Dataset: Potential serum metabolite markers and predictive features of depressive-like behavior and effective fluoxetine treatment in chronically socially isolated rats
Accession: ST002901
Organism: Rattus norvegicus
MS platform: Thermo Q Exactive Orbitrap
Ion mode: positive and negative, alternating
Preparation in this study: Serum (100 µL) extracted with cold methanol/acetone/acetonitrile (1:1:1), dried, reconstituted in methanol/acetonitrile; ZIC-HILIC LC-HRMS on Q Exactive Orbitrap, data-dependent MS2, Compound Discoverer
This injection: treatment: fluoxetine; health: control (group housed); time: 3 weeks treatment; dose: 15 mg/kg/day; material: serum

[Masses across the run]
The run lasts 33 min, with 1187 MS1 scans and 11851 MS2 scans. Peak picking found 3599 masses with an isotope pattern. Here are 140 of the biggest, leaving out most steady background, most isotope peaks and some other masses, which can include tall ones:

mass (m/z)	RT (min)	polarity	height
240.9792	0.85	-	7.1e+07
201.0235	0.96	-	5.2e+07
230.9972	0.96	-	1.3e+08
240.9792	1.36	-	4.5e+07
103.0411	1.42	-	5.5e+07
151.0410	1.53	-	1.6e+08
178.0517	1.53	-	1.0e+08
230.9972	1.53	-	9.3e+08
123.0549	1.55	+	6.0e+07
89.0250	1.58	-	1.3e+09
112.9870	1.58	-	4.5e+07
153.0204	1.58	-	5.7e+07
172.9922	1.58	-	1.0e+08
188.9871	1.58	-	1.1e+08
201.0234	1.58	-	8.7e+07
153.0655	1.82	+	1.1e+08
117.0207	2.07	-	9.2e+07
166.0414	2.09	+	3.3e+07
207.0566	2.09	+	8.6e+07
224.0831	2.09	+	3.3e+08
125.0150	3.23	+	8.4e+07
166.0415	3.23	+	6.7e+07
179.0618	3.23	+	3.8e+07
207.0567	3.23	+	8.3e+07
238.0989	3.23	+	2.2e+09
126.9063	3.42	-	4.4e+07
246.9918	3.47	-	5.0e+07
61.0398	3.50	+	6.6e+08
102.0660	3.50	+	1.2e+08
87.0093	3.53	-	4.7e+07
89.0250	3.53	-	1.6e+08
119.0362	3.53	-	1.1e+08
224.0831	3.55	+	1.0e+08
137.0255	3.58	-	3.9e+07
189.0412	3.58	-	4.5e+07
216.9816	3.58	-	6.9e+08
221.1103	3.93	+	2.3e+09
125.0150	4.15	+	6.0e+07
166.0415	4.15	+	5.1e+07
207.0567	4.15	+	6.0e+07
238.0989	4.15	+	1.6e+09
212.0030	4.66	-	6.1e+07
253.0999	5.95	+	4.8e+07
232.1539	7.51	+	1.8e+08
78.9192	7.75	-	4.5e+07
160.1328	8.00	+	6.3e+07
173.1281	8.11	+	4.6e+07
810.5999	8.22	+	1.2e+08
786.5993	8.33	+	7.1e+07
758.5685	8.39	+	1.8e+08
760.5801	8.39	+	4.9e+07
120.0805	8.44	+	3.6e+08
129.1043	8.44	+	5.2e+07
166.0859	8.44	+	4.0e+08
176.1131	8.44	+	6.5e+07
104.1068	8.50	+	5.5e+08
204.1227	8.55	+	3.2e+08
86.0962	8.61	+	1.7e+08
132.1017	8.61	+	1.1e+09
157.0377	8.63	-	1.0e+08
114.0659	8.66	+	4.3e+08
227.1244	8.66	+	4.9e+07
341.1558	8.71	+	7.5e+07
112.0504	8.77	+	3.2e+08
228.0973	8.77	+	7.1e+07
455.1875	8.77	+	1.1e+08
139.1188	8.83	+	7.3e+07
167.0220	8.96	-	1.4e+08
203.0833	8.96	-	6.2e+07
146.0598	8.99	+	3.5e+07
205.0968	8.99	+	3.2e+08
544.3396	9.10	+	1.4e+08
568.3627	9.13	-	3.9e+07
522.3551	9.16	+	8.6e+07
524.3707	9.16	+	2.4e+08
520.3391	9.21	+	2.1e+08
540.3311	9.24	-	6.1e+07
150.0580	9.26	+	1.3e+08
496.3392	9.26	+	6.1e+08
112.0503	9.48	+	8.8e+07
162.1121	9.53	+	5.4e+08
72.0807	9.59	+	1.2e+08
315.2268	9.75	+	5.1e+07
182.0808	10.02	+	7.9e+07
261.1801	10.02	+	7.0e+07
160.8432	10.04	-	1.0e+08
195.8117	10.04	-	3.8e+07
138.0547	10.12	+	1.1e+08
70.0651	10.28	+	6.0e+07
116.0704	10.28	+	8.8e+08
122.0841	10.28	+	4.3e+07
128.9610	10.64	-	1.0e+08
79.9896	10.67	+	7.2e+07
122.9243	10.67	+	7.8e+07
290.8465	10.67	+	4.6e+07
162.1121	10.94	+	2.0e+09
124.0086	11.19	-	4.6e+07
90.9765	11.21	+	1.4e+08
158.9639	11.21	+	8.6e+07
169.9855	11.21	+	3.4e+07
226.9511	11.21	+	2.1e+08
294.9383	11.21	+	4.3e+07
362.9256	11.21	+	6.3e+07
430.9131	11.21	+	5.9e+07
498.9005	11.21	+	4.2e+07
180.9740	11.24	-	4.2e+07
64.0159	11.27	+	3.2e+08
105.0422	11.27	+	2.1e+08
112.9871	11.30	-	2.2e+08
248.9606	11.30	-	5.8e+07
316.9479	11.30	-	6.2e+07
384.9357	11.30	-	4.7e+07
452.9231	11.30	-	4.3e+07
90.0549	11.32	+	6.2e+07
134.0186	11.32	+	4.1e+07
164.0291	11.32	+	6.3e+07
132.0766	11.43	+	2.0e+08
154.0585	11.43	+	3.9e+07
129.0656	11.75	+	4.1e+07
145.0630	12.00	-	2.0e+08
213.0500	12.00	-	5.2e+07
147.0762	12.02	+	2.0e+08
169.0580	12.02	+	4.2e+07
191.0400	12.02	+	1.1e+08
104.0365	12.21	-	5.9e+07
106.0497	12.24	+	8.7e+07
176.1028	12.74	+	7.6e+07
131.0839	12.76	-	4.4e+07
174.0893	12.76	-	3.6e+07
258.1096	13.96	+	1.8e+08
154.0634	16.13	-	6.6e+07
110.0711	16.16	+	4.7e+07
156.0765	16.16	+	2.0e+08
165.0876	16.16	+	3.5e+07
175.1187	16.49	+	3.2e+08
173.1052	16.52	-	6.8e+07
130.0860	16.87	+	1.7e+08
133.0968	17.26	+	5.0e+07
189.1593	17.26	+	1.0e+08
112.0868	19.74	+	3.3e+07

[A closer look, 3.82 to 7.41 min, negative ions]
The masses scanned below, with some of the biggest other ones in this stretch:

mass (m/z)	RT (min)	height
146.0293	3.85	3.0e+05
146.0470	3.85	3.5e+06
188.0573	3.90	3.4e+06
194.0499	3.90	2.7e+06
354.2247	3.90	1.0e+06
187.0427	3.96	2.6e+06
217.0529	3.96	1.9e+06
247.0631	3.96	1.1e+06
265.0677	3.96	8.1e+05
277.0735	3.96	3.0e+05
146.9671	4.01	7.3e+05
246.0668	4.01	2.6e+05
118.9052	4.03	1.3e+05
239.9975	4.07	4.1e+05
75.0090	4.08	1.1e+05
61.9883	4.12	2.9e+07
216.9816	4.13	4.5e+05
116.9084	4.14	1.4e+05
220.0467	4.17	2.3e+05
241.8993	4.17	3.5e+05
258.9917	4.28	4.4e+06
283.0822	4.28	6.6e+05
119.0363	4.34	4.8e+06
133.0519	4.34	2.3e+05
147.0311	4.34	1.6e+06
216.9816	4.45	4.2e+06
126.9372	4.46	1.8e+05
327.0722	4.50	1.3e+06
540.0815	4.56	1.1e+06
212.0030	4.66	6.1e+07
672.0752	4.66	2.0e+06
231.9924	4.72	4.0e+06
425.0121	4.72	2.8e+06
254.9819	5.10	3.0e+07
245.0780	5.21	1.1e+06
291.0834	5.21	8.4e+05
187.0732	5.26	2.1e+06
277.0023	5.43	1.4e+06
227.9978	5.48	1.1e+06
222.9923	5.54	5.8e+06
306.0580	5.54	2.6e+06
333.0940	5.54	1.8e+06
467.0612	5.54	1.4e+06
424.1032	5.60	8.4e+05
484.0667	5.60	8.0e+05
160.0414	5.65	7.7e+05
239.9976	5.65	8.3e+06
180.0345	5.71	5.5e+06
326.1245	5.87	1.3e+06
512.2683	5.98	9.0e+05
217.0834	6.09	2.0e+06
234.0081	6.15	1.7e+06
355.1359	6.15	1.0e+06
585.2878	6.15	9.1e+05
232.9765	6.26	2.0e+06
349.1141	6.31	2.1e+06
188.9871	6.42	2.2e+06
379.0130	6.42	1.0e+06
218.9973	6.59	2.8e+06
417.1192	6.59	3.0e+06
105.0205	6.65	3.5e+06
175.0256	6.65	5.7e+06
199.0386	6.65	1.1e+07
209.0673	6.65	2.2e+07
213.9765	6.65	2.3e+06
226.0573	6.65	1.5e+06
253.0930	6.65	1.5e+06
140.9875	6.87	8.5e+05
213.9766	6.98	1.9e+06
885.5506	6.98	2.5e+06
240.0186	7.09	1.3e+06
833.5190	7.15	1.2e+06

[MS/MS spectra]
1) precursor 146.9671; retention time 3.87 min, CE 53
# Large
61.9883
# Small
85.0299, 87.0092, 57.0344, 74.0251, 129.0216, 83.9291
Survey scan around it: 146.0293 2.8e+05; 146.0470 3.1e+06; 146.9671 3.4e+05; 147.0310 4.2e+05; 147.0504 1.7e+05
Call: No annotation. The spectrum may be mixed.

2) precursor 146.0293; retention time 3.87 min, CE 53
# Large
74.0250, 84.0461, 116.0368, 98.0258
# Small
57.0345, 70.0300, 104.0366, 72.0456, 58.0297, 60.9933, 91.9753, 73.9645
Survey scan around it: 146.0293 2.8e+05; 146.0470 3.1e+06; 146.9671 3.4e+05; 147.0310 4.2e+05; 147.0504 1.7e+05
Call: Losses from the precursor: CH4S to 98.0258. The spectrum may be mixed.

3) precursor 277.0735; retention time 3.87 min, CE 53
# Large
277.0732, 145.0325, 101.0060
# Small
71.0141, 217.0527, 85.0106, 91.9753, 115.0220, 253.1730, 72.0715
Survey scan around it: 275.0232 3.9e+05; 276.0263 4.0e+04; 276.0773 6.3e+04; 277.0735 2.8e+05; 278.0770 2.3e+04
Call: Losses from the precursor: C2H4O2 to 217.0527, C5H8O4 to 145.0325, C6H10O5 to 115.0220.

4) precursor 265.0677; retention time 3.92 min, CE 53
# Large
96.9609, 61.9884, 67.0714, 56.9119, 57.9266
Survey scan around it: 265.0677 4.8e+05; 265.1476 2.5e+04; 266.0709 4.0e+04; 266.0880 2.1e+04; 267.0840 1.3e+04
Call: Ion formula probably C8H13N2O8-. A better scan would help confirm this. Some main peaks are unassigned, so the spectrum may be mixed.

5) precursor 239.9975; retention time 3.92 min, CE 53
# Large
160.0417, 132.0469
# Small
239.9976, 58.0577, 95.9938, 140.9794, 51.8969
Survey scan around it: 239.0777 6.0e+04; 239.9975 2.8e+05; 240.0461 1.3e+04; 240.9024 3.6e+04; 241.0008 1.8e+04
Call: Ion formula probably C9H6NO5S-. A better scan would help confirm this. Estimated probability 0.73.
Peak assignments:
  239.9976 C9H6NO5S- (precursor)
  160.0417 C9H6NO2- (loss of SO3)
  132.0469 C8H6NO- (loss of CO4S)

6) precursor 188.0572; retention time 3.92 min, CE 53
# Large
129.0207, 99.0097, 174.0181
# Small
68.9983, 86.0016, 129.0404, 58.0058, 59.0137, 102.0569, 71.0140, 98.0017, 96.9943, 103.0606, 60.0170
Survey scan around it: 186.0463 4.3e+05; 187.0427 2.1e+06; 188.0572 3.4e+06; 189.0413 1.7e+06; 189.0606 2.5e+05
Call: No confident match or formula.

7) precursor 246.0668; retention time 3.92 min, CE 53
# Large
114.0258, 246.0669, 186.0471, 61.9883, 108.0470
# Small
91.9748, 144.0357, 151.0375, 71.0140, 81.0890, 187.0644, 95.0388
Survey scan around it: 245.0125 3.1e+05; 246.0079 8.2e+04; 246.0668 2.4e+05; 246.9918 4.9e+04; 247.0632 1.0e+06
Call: Losses from the precursor: C2H4O2 to 186.0471, C5H8O4 to 114.0258.

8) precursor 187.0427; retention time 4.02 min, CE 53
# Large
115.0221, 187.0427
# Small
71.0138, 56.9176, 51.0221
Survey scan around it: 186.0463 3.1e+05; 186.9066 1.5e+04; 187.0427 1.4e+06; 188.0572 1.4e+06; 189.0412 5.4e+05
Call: Ion C8H11O3S-, likely [M-H]- of C8H12O3S; structure open. A better scan would help confirm this. Estimated probability 0.75.
Peak assignments:
  187.0427 C8H11O3S- (precursor)
  115.0221 C5H7OS- (loss of C3H4O2)
  71.0138 C3H3O2- (loss of C5H8OS)

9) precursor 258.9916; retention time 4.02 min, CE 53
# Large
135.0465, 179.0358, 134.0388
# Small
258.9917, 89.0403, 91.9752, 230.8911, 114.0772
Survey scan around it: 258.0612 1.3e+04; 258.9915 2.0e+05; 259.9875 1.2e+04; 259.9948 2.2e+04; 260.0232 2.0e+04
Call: Ion formula probably C9H7O7S-. The call may need more than this one scan. Estimated probability 0.81.
Peak assignments:
  258.9917 C9H7O7S- (precursor)
  179.0358 C9H7O4- (loss of SO3)
  135.0465 C8H7O2- (loss of CO5S)
  89.0403 C7H5- (loss of C2H2O7S)
Possible structures for C9H8O7S [M-H]- (probability):
  caffeic acid 3-sulfate, O=C(O)C=Cc1ccc(O)c(OS(=O)(=O)O)c1: 0.09
  Caffeic acid 4-O-sulfate, O=C(O)C=Cc1ccc(OS(=O)(=O)O)c(O)c1: 0.08
  not listed: 0.83

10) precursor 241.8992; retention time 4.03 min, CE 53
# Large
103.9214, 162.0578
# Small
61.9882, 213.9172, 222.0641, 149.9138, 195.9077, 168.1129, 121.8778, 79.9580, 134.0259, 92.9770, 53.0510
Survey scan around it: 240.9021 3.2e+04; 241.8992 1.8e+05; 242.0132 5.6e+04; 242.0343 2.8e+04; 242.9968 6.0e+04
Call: Likely inorganic or metal-containing ion. A better scan would help confirm this. Estimated probability 0.78.

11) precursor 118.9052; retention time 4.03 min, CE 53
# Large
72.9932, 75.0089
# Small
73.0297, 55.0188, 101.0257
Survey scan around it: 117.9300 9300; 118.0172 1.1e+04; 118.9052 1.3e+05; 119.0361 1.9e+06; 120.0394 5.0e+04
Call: Unknown. The spectrum may be mixed.

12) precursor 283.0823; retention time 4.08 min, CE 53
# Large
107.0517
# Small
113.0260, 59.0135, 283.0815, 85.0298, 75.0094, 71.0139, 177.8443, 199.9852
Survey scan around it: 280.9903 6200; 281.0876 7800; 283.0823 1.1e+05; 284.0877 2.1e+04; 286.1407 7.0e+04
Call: Ion C13H15O7-, likely [M-H]- of C13H16O7; structure open.

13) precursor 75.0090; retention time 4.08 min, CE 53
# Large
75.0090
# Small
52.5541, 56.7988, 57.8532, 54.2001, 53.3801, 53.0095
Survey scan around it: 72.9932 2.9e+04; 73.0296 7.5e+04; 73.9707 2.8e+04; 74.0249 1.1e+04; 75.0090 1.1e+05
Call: Ion formula C2H3O3-; adduct and structure open. May be an in-source fragment. Some main peaks are unassigned, so the spectrum may be mixed.

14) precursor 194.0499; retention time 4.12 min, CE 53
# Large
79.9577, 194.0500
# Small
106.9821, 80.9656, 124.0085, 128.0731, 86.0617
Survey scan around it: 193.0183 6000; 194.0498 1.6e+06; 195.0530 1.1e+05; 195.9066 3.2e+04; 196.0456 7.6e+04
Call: Likely inorganic or metal-containing ion. Estimated probability 0.80.

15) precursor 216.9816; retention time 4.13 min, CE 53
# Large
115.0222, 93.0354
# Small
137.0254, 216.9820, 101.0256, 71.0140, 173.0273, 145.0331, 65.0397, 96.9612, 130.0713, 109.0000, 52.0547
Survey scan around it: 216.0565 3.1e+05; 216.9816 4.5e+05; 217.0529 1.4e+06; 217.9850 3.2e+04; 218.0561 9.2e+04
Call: Ion formula probably C7H5O6S-. Estimated probability 0.82. The spectrum may be mixed.
Peak assignments:
  216.9820 C7H5O6S- (precursor)
  137.0254 C7H5O3- (loss of SO3)
  101.0256 C4H5O3- (loss of C3O3S)
  93.0354 C6H5O- (loss of CO5S)
  71.0140 C3H3O2- (loss of C4H2O4S)

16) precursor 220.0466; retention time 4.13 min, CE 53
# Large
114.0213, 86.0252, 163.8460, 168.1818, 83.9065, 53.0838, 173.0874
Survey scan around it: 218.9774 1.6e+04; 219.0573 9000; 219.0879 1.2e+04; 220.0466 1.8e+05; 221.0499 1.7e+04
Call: Ion formula probably C7H10NO7-. A better scan would help confirm this. Some main peaks are unassigned, so the spectrum may be mixed.

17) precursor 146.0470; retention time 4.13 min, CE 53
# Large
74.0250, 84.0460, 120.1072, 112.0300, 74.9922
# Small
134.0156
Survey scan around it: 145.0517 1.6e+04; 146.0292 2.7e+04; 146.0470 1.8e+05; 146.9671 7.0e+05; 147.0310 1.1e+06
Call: Not annotated.

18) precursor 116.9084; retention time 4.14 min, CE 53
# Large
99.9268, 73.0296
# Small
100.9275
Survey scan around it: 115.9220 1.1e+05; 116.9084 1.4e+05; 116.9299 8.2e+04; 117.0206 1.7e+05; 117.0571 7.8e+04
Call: Likely inorganic or metal-containing ion. A better scan would help confirm this. Estimated probability 0.78. The spectrum may be mixed.

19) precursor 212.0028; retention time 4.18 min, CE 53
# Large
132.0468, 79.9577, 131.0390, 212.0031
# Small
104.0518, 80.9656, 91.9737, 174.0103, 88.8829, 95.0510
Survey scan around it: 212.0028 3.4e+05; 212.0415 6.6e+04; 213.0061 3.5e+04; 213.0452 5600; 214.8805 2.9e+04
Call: Ion formula probably C8H6NO4S-. A better scan would help confirm this. Estimated probability 0.65.
Peak assignments:
  212.0031 C8H6NO4S- (precursor)
  132.0468 C8H6NO- (loss of SO3)
  131.0390 C8H5NO-•
  104.0518 C7H6N- (loss of CO4S)
  80.9656 HO3S- (loss of C8H5NO)

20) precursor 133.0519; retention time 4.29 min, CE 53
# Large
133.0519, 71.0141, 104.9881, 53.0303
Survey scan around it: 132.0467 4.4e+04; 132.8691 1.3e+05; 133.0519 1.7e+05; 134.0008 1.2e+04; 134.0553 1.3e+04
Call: Ion formula probably C6H5N4-.

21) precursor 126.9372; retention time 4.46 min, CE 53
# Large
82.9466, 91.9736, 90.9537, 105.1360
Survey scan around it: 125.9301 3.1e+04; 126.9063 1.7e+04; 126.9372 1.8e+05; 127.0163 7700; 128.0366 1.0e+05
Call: Likely inorganic or metal-containing ion. Estimated probability 0.65.

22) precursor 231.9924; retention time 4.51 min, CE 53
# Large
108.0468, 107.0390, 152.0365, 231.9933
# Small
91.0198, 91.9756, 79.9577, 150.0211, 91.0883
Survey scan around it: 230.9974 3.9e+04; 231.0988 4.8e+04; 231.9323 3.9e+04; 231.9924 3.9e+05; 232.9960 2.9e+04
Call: Ion C7H6NO6S-, likely [M-H]- of C7H7NO6S; structure open. Estimated probability 0.98.
Peak assignments:
  231.9933 C7H6NO6S- (precursor)
  152.0365 C7H6NO3- (loss of SO3)
  150.0211 C7H4NO3- (loss of H2O3S)
  108.0468 C6H6NO- (loss of CO5S)
  107.0390 C6H5NO-•
Possible structures for C7H7NO6S [M-H]- (probability):
  Nc1cc(C(=O)O)ccc1OS(=O)(=O)O (in silico): 0.06
  3-amino-2-hydroxy-5-sulfobenzoic acid, Nc1cc(S(=O)(=O)O)cc(C(=O)O)c1O: 0.06
  Nc1ccc(C(=O)O)cc1OS(=O)(=O)O (in silico): 0.06
  not listed: 0.82

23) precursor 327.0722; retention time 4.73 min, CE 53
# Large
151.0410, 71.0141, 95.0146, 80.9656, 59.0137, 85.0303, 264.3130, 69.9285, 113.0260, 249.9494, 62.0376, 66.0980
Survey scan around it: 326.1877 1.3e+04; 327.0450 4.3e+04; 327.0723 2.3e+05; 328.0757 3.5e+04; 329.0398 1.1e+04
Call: Ion formula C14H15O9-; adduct and structure open. Estimated probability 0.94.
Peak assignments:
  151.0410 C8H7O3- (loss of C6H8O6)
  95.0146 C5H3O2-
  85.0303 C4H5O2-
  71.0141 C3H3O2-
  59.0137 C2H3O2-
Possible structures for C14H16O9 [M-H]- (probability):
  CC(=O)c1ccc(OC2OC(C(=O)O)C(O)C(O)C2O)cc1O: 0.13
  C=Cc1cc(O)c(O)c(OC2OC(C(=O)O)C(O)C(O)C2O)c1: 0.05
  not listed: 0.82

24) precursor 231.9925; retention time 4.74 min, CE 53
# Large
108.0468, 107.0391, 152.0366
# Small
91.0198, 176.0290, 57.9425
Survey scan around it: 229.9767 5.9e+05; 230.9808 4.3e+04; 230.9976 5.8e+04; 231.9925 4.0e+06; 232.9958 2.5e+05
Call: Ion C7H6NO6S-, likely [M-H]- of C7H7NO6S; structure open. Estimated probability 0.97.
Peak assignments:
  152.0366 C7H6NO3- (loss of SO3)
  108.0468 C6H6NO- (loss of CO5S)
Possible structures for C7H7NO6S [M-H]- (probability):
  Nc1cc(C(=O)O)ccc1OS(=O)(=O)O (in silico): 0.06
  3-amino-2-hydroxy-5-sulfobenzoic acid, Nc1cc(S(=O)(=O)O)cc(C(=O)O)c1O: 0.06
  Nc1ccc(C(=O)O)cc1OS(=O)(=O)O (in silico): 0.06
  not listed: 0.82

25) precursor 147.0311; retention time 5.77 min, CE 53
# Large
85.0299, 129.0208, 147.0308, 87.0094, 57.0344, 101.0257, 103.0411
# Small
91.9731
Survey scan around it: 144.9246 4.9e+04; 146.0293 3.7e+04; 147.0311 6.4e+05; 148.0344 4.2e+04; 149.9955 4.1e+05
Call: Ion formula C5H7O5-; adduct and structure open. Estimated probability 0.92.
Peak assignments:
  147.0308 C5H7O5- (precursor)
  129.0208 C5H5O4- (loss of H2O)
  103.0411 C4H7O3- (loss of CO2)
  101.0257 C4H5O3- (loss of CH2O2)
  87.0094 C3H3O3- (loss of C2H4O2)
  85.0299 C4H5O2- (loss of CH2O3)
  57.0344 C3H5O- (loss of C2H2O4)

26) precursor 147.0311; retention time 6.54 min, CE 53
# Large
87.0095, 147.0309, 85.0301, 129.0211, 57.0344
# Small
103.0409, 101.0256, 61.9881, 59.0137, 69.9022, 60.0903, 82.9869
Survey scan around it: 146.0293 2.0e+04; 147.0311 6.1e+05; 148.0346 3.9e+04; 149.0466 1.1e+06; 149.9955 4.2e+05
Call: Ion formula C5H7O5-; adduct and structure open. Estimated probability 0.92.
Peak assignments:
  147.0309 C5H7O5- (precursor)
  103.0409 C4H7O3- (loss of CO2)
  101.0256 C4H5O3- (loss of CH2O2)
  87.0095 C3H3O3- (loss of C2H4O2)
  85.0301 C4H5O2- (loss of CH2O3)
  59.0137 C2H3O2- (loss of C3H4O3)
  57.0344 C3H5O- (loss of C2H2O4)

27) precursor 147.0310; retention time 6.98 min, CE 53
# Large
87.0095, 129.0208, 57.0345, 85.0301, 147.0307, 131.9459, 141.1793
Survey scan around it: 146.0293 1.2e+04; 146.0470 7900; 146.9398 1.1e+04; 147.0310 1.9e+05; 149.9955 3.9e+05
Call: Ion formula C5H7O5-; adduct and structure open. Estimated probability 0.92.
Peak assignments:
  147.0307 C5H7O5- (precursor)
  87.0095 C3H3O3- (loss of C2H4O2)
  85.0301 C4H5O2- (loss of CH2O3)
  57.0345 C3H5O- (loss of C2H2O4)

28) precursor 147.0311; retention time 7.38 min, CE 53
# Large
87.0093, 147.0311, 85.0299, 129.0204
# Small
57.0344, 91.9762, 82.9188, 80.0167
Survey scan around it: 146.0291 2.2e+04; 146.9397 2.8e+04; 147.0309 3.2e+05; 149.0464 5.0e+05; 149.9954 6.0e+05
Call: Ion formula C5H7O5-; adduct and structure open. Estimated probability 0.92.
Peak assignments:
  147.0311 C5H7O5- (precursor)
  129.0204 C5H5O4- (loss of H2O)
  87.0093 C3H3O3- (loss of C2H4O2)
  85.0299 C4H5O2- (loss of CH2O3)
  57.0344 C3H5O- (loss of C2H2O4)

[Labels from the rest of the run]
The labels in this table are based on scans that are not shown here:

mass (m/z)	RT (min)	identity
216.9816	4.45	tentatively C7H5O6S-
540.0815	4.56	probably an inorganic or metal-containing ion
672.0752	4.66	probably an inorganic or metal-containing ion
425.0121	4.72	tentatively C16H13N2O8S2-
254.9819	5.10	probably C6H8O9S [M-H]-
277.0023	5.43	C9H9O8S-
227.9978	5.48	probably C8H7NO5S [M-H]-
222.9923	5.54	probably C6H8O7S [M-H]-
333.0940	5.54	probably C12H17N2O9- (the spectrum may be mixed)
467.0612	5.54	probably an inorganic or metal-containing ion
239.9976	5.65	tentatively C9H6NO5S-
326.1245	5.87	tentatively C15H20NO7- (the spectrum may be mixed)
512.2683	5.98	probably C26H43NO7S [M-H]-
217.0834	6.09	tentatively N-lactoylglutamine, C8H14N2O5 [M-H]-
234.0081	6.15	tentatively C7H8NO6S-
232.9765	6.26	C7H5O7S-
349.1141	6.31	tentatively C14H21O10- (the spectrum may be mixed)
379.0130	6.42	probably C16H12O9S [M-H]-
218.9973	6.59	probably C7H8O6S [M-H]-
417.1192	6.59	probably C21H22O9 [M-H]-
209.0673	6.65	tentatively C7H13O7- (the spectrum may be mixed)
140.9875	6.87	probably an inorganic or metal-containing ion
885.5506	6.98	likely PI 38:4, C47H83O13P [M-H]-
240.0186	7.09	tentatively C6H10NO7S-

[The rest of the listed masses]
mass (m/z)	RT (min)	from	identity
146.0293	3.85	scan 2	unassigned
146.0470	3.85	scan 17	unassigned
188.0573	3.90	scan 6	unassigned
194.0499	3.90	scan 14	probably an inorganic or metal-containing ion
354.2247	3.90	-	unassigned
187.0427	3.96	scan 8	probably C8H12O3S [M-H]-
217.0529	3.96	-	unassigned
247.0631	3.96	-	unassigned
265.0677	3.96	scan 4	tentatively C8H13N2O8- (the spectrum may be mixed)
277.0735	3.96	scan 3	unassigned
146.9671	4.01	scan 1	unassigned
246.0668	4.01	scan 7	unassigned
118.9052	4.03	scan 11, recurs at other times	unassigned (perhaps background, or a peak's tail)
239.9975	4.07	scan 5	tentatively C9H6NO5S-
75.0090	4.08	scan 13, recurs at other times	probably C2H3O3- (the spectrum may be mixed) (perhaps background, or a peak's tail)
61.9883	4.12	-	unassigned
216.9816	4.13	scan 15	tentatively C7H5O6S- (the spectrum may be mixed)
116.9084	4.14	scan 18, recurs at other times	probably an inorganic or metal-containing ion (perhaps background, or a peak's tail)
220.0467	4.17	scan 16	tentatively C7H10NO7- (the spectrum may be mixed)
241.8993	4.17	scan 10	probably an inorganic or metal-containing ion
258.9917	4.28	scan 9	tentatively C9H7O7S-
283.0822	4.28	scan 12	probably C13H16O7 [M-H]-
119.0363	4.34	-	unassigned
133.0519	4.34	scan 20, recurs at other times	tentatively C6H5N4- (perhaps background, or a peak's tail)
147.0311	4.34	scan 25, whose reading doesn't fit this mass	unassigned
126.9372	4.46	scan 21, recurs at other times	probably an inorganic or metal-containing ion (perhaps background, or a peak's tail)
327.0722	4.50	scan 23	C14H15O9-
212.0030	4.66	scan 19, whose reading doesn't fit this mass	unassigned
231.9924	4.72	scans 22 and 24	probably C7H7NO6S [M-H]-
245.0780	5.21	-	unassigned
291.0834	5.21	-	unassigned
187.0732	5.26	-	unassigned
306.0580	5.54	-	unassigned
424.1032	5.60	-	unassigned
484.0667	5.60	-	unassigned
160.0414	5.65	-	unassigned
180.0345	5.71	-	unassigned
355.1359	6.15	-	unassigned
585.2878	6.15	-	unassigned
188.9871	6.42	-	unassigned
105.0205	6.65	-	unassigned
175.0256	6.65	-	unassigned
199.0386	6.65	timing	probably [M+Cl]- of the molecule that gives 209.0673 (tentatively C6H12O5)
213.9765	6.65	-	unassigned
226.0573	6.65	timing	probably [M+NO3]- of the molecule that gives 209.0673 (tentatively C6H12O5)
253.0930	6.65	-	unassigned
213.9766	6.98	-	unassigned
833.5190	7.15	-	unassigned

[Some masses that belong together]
- At 6.65 min, 3 masses probably come from one molecule, C6H12O5: 209.0673 [M+HCOO]-, 199.0386 [M+Cl]- and 226.0573 [M+NO3]-.